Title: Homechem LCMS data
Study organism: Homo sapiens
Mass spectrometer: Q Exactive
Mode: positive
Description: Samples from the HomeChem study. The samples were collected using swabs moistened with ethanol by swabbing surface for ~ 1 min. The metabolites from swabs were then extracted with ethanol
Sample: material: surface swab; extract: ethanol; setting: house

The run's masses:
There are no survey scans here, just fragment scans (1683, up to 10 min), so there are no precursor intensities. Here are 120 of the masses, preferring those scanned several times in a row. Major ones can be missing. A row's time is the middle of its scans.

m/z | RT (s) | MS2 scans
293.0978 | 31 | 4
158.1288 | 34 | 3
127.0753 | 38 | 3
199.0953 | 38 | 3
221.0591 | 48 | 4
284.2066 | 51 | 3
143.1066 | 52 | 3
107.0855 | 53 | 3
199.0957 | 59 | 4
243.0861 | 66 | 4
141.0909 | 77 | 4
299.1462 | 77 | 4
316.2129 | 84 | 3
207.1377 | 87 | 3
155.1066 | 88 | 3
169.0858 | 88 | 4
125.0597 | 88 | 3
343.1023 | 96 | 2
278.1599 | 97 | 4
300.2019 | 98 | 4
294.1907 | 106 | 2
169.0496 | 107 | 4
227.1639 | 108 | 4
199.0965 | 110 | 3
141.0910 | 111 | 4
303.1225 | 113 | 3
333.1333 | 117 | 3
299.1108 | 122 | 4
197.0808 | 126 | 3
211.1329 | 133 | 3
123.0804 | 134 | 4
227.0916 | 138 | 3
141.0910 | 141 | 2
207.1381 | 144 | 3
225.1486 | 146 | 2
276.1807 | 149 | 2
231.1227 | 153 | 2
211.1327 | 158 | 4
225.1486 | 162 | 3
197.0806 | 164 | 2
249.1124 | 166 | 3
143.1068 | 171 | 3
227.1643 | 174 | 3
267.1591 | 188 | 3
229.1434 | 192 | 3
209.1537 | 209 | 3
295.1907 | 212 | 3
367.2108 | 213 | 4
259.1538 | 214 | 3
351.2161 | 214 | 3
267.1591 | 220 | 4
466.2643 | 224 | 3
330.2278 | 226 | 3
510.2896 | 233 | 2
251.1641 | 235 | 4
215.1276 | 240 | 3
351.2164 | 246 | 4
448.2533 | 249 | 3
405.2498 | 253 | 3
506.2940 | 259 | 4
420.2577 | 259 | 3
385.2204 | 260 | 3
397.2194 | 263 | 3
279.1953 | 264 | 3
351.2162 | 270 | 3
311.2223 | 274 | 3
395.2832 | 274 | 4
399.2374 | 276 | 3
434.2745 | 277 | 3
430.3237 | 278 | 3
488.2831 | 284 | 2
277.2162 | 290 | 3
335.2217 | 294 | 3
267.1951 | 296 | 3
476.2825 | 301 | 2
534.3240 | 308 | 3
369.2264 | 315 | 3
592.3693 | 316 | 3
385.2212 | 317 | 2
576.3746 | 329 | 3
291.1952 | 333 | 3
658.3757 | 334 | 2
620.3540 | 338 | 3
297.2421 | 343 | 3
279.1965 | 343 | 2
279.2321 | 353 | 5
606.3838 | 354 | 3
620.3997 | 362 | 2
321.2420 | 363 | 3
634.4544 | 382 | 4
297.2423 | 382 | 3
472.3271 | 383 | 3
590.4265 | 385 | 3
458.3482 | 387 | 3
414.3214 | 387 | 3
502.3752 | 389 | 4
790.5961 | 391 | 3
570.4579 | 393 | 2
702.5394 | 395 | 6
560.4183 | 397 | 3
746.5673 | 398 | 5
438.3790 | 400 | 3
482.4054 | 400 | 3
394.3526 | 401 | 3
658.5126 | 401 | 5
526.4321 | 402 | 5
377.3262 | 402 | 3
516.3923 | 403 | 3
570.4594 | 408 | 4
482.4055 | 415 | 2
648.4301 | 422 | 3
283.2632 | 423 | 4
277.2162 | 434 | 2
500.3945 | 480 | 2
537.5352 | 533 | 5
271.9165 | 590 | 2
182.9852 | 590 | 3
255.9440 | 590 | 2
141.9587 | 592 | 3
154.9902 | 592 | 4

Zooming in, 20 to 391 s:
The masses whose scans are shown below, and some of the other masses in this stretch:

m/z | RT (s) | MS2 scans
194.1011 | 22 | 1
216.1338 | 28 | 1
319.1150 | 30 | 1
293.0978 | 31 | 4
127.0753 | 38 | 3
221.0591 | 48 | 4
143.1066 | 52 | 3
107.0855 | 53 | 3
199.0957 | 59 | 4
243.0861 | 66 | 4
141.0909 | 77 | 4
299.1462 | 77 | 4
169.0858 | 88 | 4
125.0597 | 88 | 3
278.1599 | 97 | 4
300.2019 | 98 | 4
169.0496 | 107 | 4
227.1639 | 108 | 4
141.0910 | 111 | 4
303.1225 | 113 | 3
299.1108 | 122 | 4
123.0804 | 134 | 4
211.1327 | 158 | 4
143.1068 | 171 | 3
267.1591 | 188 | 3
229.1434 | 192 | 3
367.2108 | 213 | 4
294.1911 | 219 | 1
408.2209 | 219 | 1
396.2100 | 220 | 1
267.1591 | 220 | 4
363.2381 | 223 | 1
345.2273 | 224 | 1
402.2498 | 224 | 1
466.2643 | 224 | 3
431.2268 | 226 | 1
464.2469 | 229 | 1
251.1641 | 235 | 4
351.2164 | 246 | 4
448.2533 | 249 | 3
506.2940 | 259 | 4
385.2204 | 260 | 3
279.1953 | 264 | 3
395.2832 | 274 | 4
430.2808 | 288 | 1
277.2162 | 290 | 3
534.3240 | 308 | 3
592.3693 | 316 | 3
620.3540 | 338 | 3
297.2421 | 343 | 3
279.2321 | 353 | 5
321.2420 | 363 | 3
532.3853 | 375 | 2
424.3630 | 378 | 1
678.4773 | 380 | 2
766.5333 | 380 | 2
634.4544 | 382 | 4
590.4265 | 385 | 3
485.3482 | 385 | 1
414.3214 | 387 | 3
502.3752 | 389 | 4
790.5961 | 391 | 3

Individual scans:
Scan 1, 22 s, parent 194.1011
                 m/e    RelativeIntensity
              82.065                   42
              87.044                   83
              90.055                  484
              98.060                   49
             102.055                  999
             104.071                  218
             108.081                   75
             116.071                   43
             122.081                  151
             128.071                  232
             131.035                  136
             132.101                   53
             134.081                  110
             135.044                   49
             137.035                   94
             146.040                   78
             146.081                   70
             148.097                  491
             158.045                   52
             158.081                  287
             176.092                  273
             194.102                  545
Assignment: C7H16NO5+; most likely C7H15NO5 as [M+H]+. No structure assigned. Confidence 0.98. Class: Carboxylic acids and derivatives.
Peak assignments:
82.065 = C5H8N+
87.044 = C4H7O2+
90.055 = C3H8NO2+
98.060 = C5H8NO+
102.055 = C4H8NO2+
104.071 = C4H10NO2+
116.071 = C5H10NO2+
122.081 = C4H12NO3+
128.071 = C6H10NO2+
131.035 = C5H7O4+
132.101 = C6H14NO2+
134.081 = C5H12NO3+
146.081 = C6H12NO3+
148.097 = C6H14NO3+
158.081 = C7H12NO3+
176.092 = C7H14NO4+
194.102 = precursor

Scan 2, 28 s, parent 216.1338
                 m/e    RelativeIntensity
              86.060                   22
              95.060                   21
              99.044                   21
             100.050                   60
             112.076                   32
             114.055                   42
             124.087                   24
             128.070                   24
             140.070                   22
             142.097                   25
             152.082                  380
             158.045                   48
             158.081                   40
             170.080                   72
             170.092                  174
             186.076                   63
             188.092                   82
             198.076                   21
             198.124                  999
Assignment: C9H18N3O3+; most likely C9H17N3O3 as [M+H]+. No structure assigned. Confidence 0.77.
Peak assignments:
100.050 = C3H6N3O+
114.055 = C5H8NO2+
152.082 = C7H10N3O+
170.080 = C8H12NO3+
170.092 = C7H12N3O2+
198.124 = C9H16N3O2+

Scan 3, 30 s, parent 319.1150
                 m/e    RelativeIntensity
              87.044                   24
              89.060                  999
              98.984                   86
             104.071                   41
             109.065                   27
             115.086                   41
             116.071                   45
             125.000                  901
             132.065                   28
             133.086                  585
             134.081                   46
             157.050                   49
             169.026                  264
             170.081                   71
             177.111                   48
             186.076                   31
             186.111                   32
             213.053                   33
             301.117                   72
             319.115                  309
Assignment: C10H24O9P+; most likely C10H23O9P as [M+H]+. No structure assigned. Confidence 0.95. Class: Organic phosphoric acids and derivatives.
Peak assignments:
89.060 = C4H9O2+
98.984 = H4O4P+
125.000 = C2H6O4P+
133.086 = C6H13O3+
157.050 = C7H9O4+
169.026 = C4H10O5P+
177.111 = C8H17O4+
319.115 = precursor
Structure candidates for C10H23O9P [M+H]+, most likely first:
O=P(O)(O)OCCOCCOCCOCCOCCO (in silico): 22%
none of these: 78%

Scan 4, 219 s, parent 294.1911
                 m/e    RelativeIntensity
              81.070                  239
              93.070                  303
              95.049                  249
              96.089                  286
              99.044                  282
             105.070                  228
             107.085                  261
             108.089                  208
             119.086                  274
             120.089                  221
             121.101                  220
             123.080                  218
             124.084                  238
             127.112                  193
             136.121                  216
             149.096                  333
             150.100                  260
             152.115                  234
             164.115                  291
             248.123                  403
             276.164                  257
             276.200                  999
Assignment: Ion formula probably C13H28NO6+. This scan alone may not settle the call.

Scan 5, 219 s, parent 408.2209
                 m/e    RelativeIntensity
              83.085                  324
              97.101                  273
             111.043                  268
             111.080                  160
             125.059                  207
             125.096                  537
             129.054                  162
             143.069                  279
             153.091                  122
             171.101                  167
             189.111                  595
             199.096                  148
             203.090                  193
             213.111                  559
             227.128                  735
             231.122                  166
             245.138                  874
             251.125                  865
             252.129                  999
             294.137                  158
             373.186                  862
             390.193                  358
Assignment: Ion formula probably C18H34NO9+. This scan alone may not settle the call. Confidence 0.61.
Peak assignments:
83.085 = C6H11+
97.101 = C7H13+
111.043 = C6H7O2+
111.080 = C7H11O+
125.059 = C7H9O2+
129.054 = C6H9O3+
143.069 = C7H11O3+
153.091 = C9H13O2+
171.101 = C9H15O3+
189.111 = C9H17O4+
199.096 = C10H15O4+
213.111 = C11H17O4+
227.128 = C12H19O4+
245.138 = C12H21O5+
373.186 = C18H29O8+

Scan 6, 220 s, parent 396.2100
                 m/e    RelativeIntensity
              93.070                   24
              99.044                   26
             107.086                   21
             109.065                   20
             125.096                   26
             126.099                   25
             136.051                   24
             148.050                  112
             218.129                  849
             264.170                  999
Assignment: Formula candidates: C23H27FN3O2+ 0.29; C17H31N3NaO6+ 0.16. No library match.

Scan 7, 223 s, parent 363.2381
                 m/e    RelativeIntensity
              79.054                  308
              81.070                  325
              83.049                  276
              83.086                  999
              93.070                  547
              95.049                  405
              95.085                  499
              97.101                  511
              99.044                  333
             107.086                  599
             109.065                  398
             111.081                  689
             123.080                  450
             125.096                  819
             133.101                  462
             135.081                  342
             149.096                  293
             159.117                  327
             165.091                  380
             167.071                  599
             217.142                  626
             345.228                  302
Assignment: C18H35O7+; most likely C18H34O7 as [M+H]+. No structure assigned. This scan alone may not settle the call. Confidence 0.81.
Peak assignments:
79.054 = C6H7+
81.070 = C6H9+
83.049 = C5H7O+
83.086 = C6H11+
93.070 = C7H9+
95.049 = C6H7O+
95.085 = C7H11+
97.101 = C7H13+
99.044 = C5H7O2+
107.086 = C8H11+
109.065 = C7H9O+
111.081 = C7H11O+
133.101 = C10H13+
149.096 = C10H13O+
159.117 = C12H15+
165.091 = C10H13O2+
167.071 = C9H11O3+
217.142 = C11H21O4+
345.228 = C18H33O6+
Structure candidates for C18H34O7 [M+H]+, most likely first:
CCC(CO)(COC(=O)CCCCCO)COC(=O)CCCCCO: 33%
none of these: 67%

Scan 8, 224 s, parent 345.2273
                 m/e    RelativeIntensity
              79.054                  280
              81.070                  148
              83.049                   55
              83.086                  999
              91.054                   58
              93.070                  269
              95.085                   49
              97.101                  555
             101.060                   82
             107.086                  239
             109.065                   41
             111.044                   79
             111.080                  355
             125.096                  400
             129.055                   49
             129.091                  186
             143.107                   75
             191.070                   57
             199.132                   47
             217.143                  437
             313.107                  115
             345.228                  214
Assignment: Appears at about the same time as scan 7, and together they fit one molecule, C18H34O7, as [M+H]+ there and [M+H-H2O]+ here. The ion is then C18H33O6+.
Peak assignments:
79.054 = C6H7+
81.070 = C6H9+
83.049 = C5H7O+
83.086 = C6H11+
91.054 = C7H7+
93.070 = C7H9+
95.085 = C7H11+
97.101 = C7H13+
101.060 = C5H9O2+
107.086 = C8H11+
109.065 = C7H9O+
111.044 = C6H7O2+
111.080 = C7H11O+
129.055 = C6H9O3+
129.091 = C7H13O2+
143.107 = C8H15O2+
199.132 = C11H19O3+
217.143 = C11H21O4+
345.228 = precursor

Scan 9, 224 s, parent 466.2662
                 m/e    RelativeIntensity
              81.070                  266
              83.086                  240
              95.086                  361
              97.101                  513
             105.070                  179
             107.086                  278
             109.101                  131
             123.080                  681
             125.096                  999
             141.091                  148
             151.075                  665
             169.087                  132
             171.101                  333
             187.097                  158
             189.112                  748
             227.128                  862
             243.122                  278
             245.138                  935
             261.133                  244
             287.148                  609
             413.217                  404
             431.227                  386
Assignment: Ion formula probably C21H40NO10+.
Peak assignments:
81.070 = C6H9+
83.086 = C6H11+
95.086 = C7H11+
97.101 = C7H13+
105.070 = C8H9+
107.086 = C8H11+
109.101 = C8H13+
141.091 = C8H13O2+
151.075 = C9H11O2+
169.087 = C9H13O3+
171.101 = C9H15O3+
187.097 = C9H15O4+
189.112 = C9H17O4+
227.128 = C12H19O4+
243.122 = C12H19O5+
245.138 = C12H21O5+
261.133 = C12H21O6+
287.148 = C14H23O6+
413.217 = C21H33O8+
431.227 = C21H35O9+

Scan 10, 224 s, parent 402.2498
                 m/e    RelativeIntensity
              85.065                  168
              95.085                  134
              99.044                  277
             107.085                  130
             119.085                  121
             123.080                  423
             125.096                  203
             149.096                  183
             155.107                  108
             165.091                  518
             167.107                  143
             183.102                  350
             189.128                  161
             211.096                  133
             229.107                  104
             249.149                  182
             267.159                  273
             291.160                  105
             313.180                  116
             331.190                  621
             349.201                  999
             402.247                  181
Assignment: C20H36NO7+; most likely C20H32O7 as [M+NH4]+. No structure assigned. Confidence 0.90.
Peak assignments:
85.065 = C5H9O+
95.085 = C7H11+
99.044 = C5H7O2+
107.085 = C8H11+
119.085 = C9H11+
149.096 = C10H13O+
155.107 = C9H15O2+
165.091 = C10H13O2+
167.107 = C10H15O2+
183.102 = C10H15O3+
189.128 = C13H17O+
211.096 = C11H15O4+
229.107 = C11H17O5+
267.159 = C15H23O4+
291.160 = C17H23O4+
313.180 = C20H25O3+
331.190 = C20H27O4+
349.201 = C20H29O5+
402.247 = precursor

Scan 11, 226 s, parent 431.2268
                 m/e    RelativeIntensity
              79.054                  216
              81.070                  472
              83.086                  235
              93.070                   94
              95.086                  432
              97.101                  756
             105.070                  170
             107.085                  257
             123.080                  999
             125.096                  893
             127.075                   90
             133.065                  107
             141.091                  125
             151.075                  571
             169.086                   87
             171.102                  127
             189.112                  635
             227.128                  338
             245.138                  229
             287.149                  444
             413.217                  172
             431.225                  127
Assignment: Ion formula probably C21H35O9+.
Peak assignments:
79.054 = C6H7+
81.070 = C6H9+
83.086 = C6H11+
93.070 = C7H9+
95.086 = C7H11+
97.101 = C7H13+
105.070 = C8H9+
107.085 = C8H11+
127.075 = C7H11O2+
133.065 = C9H9O+
141.091 = C8H13O2+
151.075 = C9H11O2+
169.086 = C9H13O3+
171.102 = C9H15O3+
189.112 = C9H17O4+
227.128 = C12H19O4+
245.138 = C12H21O5+
287.149 = C14H23O6+
413.217 = C21H33O8+
431.225 = precursor

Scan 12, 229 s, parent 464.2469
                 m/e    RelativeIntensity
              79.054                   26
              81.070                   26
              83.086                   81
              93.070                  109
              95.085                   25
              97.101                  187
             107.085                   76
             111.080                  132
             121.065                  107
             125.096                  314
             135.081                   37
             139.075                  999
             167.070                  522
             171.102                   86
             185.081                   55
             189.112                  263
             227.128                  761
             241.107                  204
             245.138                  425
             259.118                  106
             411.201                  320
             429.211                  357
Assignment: Ion formula probably C21H38NO10+.
Peak assignments:
83.086 = C6H11+
93.070 = C7H9+
97.101 = C7H13+
107.085 = C8H11+
111.080 = C7H11O+
121.065 = C8H9O+
139.075 = C8H11O2+
167.070 = C9H11O3+
171.102 = C9H15O3+
185.081 = C9H13O4+
189.112 = C9H17O4+
227.128 = C12H19O4+
241.107 = C12H17O5+
245.138 = C12H21O5+
259.118 = C12H19O6+
411.201 = C21H31O8+
429.211 = C21H33O9+

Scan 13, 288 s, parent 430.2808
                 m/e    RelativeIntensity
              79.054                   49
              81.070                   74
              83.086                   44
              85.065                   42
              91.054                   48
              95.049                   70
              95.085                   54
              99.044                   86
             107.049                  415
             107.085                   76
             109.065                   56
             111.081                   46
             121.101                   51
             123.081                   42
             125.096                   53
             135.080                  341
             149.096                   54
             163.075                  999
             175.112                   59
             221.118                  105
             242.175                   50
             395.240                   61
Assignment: Ion formula C22H40NO7+; adduct and structure open. This ion alone may not settle the call. Confidence 0.92.
Peak assignments:
79.054 = C6H7+
81.070 = C6H9+
83.086 = C6H11+
85.065 = C5H9O+
91.054 = C7H7+
95.049 = C6H7O+
95.085 = C7H11+
99.044 = C5H7O2+
107.049 = C7H7O+
107.085 = C8H11+
109.065 = C7H9O+
111.081 = C7H11O+
149.096 = C10H13O+
163.075 = C10H11O2+
175.112 = C12H15O+
221.118 = C13H17O3+
242.175 = C13H24NO3+

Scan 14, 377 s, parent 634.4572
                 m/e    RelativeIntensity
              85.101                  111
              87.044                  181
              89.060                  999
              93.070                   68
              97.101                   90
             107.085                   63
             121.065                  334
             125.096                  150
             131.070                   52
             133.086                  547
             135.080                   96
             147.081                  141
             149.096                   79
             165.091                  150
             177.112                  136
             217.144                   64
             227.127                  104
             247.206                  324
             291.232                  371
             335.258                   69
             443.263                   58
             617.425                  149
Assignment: Small ions: 149.096 C10H13O+, 133.086 C6H13O3+, 131.070 C6H11O3+, 121.065 C8H9O+, 107.085 C8H11+, 97.101 C7H13+, 93.070 C7H9+, 89.060 C4H9O2+, 87.044 C4H7O2+, 85.101 C6H13+. No confident formula. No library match.

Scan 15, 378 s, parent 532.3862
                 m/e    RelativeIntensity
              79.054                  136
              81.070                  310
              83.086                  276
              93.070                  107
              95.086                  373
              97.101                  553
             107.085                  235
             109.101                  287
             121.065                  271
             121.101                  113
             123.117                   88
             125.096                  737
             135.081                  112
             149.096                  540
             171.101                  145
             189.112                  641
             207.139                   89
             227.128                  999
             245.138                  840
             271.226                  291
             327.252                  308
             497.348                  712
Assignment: Ion formula probably C28H54NO8+.
Peak assignments:
79.054 = C6H7+
81.070 = C6H9+
83.086 = C6H11+
93.070 = C7H9+
95.086 = C7H11+
97.101 = C7H13+
107.085 = C8H11+
109.101 = C8H13+
121.065 = C8H9O+
123.117 = C9H15+
149.096 = C10H13O+
171.101 = C9H15O3+
189.112 = C9H17O4+
207.139 = C13H19O2+
227.128 = C12H19O4+
245.138 = C12H21O5+
271.226 = C16H31O3+
327.252 = C19H35O4+
497.348 = C28H49O7+

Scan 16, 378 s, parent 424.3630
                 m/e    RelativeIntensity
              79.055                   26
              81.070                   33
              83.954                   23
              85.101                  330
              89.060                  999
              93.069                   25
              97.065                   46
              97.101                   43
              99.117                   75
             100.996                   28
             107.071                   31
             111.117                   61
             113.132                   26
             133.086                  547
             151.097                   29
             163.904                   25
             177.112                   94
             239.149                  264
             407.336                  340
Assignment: Likely Laureth-5, CCCCCCCCCCCCOCCOCCOCCOCCOCCO or a close isomer (C22H46O6, [M+NH4]+). Confidence 0.81. Class: Organooxygen compounds.
Peak assignments:
85.101 = C6H13+
97.065 = C6H9O+
97.101 = C7H13+
99.117 = C7H15+
111.117 = C8H15+
239.149 = C10H23O6+
407.336 = C22H47O6+

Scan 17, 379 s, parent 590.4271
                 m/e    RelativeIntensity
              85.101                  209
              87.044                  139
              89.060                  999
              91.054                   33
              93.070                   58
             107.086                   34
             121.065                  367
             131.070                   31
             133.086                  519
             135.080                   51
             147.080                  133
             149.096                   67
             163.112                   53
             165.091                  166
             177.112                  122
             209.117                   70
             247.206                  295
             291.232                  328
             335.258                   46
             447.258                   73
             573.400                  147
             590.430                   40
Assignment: [M+NH4]+ of C31H56O9; a weak lead is CCCCCCCCCc1ccc(OCCOCCOCCOCCOCCOCCOCCOCCO)cc1 or something close to it. Confidence 0.52. Class: Phenol ethers.
Peak assignments:
85.101 = C6H13+
87.044 = C4H7O2+
93.070 = C7H9+
121.065 = C8H9O+
147.080 = C10H11O+
149.096 = C10H13O+
163.112 = C11H15O+
165.091 = C10H13O2+
209.117 = C12H17O3+
247.206 = C17H27O+
291.232 = C19H31O2+
447.258 = C22H39O9+
573.400 = C31H57O9+
590.430 = precursor
Structure candidates for C31H56O9 [M+NH4]+, most likely first:
CCCCCCCCCc1ccc(OCCOCCOCCOCCOCCOCCOCCOCCO)cc1: 30%
CCCCCCC(C)(C)c1ccc(OCCOCCOCCOCCOCCOCCOCCOCCO)cc1: 20%
none of these: 50%

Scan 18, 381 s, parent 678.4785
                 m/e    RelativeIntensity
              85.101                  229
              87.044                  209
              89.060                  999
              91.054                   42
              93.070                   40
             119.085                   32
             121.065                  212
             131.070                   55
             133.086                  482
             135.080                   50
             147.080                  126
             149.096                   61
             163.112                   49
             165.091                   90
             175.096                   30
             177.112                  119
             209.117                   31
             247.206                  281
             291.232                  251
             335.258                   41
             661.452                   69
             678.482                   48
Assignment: [M+NH4]+ of C35H64O11; a weak lead is CCCCCCCCCc1ccc(OCCOCCOCCOCCOCCOCCOCCOCCOCCOCCO)cc1 or something close to it. Confidence 0.52. Class: Phenol ethers.
Peak assignments:
85.101 = C6H13+
87.044 = C4H7O2+
89.060 = C4H9O2+
91.054 = C7H7+
121.065 = C8H9O+
131.070 = C6H11O3+
133.086 = C6H13O3+
147.080 = C10H11O+
149.096 = C10H13O+
163.112 = C11H15O+
165.091 = C10H13O2+
177.112 = C8H17O4+
247.206 = C17H27O+
291.232 = C19H31O2+
335.258 = C21H35O3+
661.452 = C35H65O11+
678.482 = precursor
Structure candidates for C35H64O11 [M+NH4]+, most likely first:
CCCCCCCCCc1ccc(OCCOCCOCCOCCOCCOCCOCCOCCOCCOCCO)cc1: 18%
CCCCCCC(C)(C)c1ccc(OCCOCCOCCOCCOCCOCCOCCOCCOCCOCCO)cc1: 14%
CC(C)CC(C)CC(C)c1ccc(OCCOCCOCCOCCOCCOCCOCCOCCOCCOCCO)cc1: 6%
none of these: 62%

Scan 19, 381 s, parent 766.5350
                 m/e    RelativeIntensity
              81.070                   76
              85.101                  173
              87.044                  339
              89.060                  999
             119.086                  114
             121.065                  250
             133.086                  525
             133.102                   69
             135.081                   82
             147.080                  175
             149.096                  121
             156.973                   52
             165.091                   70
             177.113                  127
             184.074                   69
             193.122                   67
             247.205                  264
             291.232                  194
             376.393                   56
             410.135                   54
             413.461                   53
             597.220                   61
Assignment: [M+NH4]+ of C39H72O13; a weak lead is CCCCCCCCCc1ccc(OCCOCCOCCOCCOCCOCCOCCOCCOCCOCCOCCOCCO)cc1 or something close to it. Confidence 0.52.
Peak assignments:
81.070 = C6H9+
85.101 = C6H13+
87.044 = C4H7O2+
89.060 = C4H9O2+
119.086 = C9H11+
121.065 = C8H9O+
133.086 = C6H13O3+
133.102 = C10H13+
147.080 = C10H11O+
149.096 = C10H13O+
165.091 = C10H13O2+
177.113 = C8H17O4+
193.122 = C12H17O2+
247.205 = C17H27O+
291.232 = C19H31O2+
376.393 = C26H50N+
Structure candidates for C39H72O13 [M+NH4]+, most likely first:
CCCCCCCCCc1ccc(OCCOCCOCCOCCOCCOCCOCCOCCOCCOCCOCCOCCO)cc1: 33%
CCCCCCC(C)(C)c1ccc(OCCOCCOCCOCCOCCOCCOCCOCCOCCOCCOCCOCCO)cc1: 4%
none of these: 63%

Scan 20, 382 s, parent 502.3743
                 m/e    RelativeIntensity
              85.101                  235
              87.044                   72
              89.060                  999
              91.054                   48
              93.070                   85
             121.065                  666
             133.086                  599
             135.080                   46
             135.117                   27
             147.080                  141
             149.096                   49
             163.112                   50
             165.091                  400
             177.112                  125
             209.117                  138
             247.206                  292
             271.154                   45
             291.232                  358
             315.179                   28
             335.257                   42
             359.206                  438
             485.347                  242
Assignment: C27H52NO7+; most likely C27H48O7 as [M+NH4]+. No structure assigned. Confidence 1.00. Class: Benzene and substituted derivatives.
Peak assignments:
85.101 = C6H13+
87.044 = C4H7O2+
91.054 = C7H7+
93.070 = C7H9+
121.065 = C8H9O+
147.080 = C10H11O+
149.096 = C10H13O+
163.112 = C11H15O+
165.091 = C10H13O2+
209.117 = C12H17O3+
247.206 = C17H27O+
271.154 = C14H23O5+
359.206 = C18H31O7+
485.347 = C27H49O7+
Structure candidates for C27H48O7 [M+NH4]+, most likely first:
CCCCCCC(C)(C)c1ccc(OCCOCCOCCOCCOCCOCCO)cc1: 21%
CCCCCCCCCc1ccc(OCCOCCOCCOCCOCCOCCO)cc1: 14%
none of these: 65%

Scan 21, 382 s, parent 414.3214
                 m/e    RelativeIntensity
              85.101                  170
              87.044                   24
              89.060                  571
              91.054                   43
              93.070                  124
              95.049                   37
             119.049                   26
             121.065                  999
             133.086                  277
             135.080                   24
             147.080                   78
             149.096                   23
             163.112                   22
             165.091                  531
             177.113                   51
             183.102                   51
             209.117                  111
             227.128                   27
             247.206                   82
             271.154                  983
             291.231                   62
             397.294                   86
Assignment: C23H44NO5+; most likely C23H40O5 as [M+NH4]+. No structure assigned. Confidence 1.00.
Peak assignments:
85.101 = C6H13+
91.054 = C7H7+
93.070 = C7H9+
121.065 = C8H9O+
147.080 = C10H11O+
165.091 = C10H13O2+
183.102 = C10H15O3+
209.117 = C12H17O3+
271.154 = C14H23O5+
397.294 = C23H41O5+

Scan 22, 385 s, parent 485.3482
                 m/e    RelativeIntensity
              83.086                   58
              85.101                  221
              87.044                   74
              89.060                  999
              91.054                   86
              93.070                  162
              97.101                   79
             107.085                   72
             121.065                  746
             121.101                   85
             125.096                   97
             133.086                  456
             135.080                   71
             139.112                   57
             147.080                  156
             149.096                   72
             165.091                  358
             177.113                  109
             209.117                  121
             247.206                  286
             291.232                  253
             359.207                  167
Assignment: Comes out with scan 20, and the two masses fit one molecule, C27H48O7, as [M+NH4]+ there and [M+H]+ here. [M+H]+ of C27H48O7; a weak lead is CCCCCCCCCc1ccc(OCCOCCOCCOCCOCCOCCO)cc1 or something close to it. Confidence 0.51. Class: Benzene and substituted derivatives.
Peak assignments:
83.086 = C6H11+
85.101 = C6H13+
87.044 = C4H7O2+
91.054 = C7H7+
93.070 = C7H9+
97.101 = C7H13+
107.085 = C8H11+
121.065 = C8H9O+
139.112 = C9H15O+
147.080 = C10H11O+
149.096 = C10H13O+
165.091 = C10H13O2+
209.117 = C12H17O3+
247.206 = C17H27O+
291.232 = C19H31O2+
359.207 = C18H31O7+
Structure candidates for C27H48O7 [M+H]+, most likely first:
CCCCCCCCCc1ccc(OCCOCCOCCOCCOCCOCCO)cc1: 12%
CCCCCCC(C)(C)c1ccc(OCCOCCOCCOCCOCCOCCO)cc1: 12%
none of these: 76%

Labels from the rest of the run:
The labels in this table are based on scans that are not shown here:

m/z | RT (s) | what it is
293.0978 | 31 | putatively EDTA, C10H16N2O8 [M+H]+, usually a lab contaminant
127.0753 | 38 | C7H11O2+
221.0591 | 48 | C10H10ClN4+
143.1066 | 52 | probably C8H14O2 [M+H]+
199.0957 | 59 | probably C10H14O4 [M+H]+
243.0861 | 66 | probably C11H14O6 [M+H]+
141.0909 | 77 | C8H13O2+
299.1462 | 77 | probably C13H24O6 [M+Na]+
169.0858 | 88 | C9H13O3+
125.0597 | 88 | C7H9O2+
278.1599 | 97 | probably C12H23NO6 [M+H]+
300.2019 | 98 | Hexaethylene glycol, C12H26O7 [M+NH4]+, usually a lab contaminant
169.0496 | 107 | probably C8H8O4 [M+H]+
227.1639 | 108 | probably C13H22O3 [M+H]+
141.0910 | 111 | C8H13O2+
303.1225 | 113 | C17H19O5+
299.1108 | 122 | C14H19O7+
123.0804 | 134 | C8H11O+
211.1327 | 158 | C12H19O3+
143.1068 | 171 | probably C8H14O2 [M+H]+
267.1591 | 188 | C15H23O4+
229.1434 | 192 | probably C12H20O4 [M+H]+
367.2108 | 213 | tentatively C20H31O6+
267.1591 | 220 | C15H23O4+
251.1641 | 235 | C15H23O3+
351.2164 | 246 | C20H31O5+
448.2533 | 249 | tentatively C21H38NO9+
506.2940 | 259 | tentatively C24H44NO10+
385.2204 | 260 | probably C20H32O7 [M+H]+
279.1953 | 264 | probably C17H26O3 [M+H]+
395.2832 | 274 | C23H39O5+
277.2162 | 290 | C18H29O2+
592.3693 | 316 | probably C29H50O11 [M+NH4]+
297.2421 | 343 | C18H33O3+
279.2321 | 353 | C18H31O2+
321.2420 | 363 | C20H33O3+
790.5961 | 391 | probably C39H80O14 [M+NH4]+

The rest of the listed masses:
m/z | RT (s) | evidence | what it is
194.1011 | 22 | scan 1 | probably C7H15NO5 [M+H]+
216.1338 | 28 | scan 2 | probably C9H17N3O3 [M+H]+
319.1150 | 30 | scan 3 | probably C10H23O9P [M+H]+
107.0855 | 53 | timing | probably [M+H-2H2O]+ of the molecule that gives 143.1066 (C8H14O2)
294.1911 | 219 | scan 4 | tentatively C13H28NO6+
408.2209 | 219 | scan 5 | tentatively C18H34NO9+
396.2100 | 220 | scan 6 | unlabelled
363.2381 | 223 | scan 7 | probably C18H34O7 [M+H]+
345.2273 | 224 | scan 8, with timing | probably [M+H-H2O]+ of the molecule that gives 363.2381 (C18H34O7)
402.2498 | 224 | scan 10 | probably C20H32O7 [M+NH4]+
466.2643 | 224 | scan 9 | tentatively C21H40NO10+
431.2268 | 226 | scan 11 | tentatively C21H35O9+
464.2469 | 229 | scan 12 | tentatively C21H38NO10+
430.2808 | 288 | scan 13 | probably C22H40NO7+
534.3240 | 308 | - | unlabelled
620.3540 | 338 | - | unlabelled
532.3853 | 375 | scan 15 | tentatively C28H54NO8+
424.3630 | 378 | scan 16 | likely Laureth-5 or an isomer, C22H46O6 [M+NH4]+, usually a lab contaminant
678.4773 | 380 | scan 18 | tentatively CCCCCCCCCc1ccc(OCCOCCOCCOCCOCCOCCOCCOCCOCCOCCO)cc1 or an isomer, C35H64O11 [M+NH4]+, usually a lab contaminant
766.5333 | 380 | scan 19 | tentatively CCCCCCCCCc1ccc(OCCOCCOCCOCCOCCOCCOCCOCCOCCOCCOCCOCCO)cc1 or an isomer, C39H72O13 [M+NH4]+, usually a lab contaminant
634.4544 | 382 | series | probably an ethoxylated polymer, in a series with steps of C2H4O
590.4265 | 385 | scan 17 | tentatively CCCCCCCCCc1ccc(OCCOCCOCCOCCOCCOCCOCCOCCO)cc1 or an isomer, C31H56O9 [M+NH4]+, usually a lab contaminant
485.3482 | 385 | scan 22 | tentatively CCCCCCCCCc1ccc(OCCOCCOCCOCCOCCOCCO)cc1 or an isomer, C27H48O7 [M+H]+, usually a lab contaminant
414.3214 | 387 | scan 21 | probably C23H40O5 [M+NH4]+, in a PEG-type series, so probably a contaminant
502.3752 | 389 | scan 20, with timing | probably [M+NH4]+ of the molecule that gives 485.3482 (tentatively CCCCCCCCCc1ccc(OCCOCCOCCOCCOCCOCCO)cc1 or an isomer), usually a lab contaminant

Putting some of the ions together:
- At 52 s, 2 masses probably come from one molecule, C8H14O2: 143.1066 [M+H]+ and 107.0855 [M+H-2H2O]+.
- At 223 s, 2 masses probably come from one molecule, C18H34O7: 363.2381 [M+H]+ and 345.2273 [M+H-H2O]+.
- At 385 s, 2 masses probably come from one molecule, tentatively CCCCCCCCCc1ccc(OCCOCCOCCOCCOCCOCCO)cc1 or an isomer (C27H48O7), usually a lab contaminant: 485.3482 [M+H]+ and 502.3752 [M+NH4]+.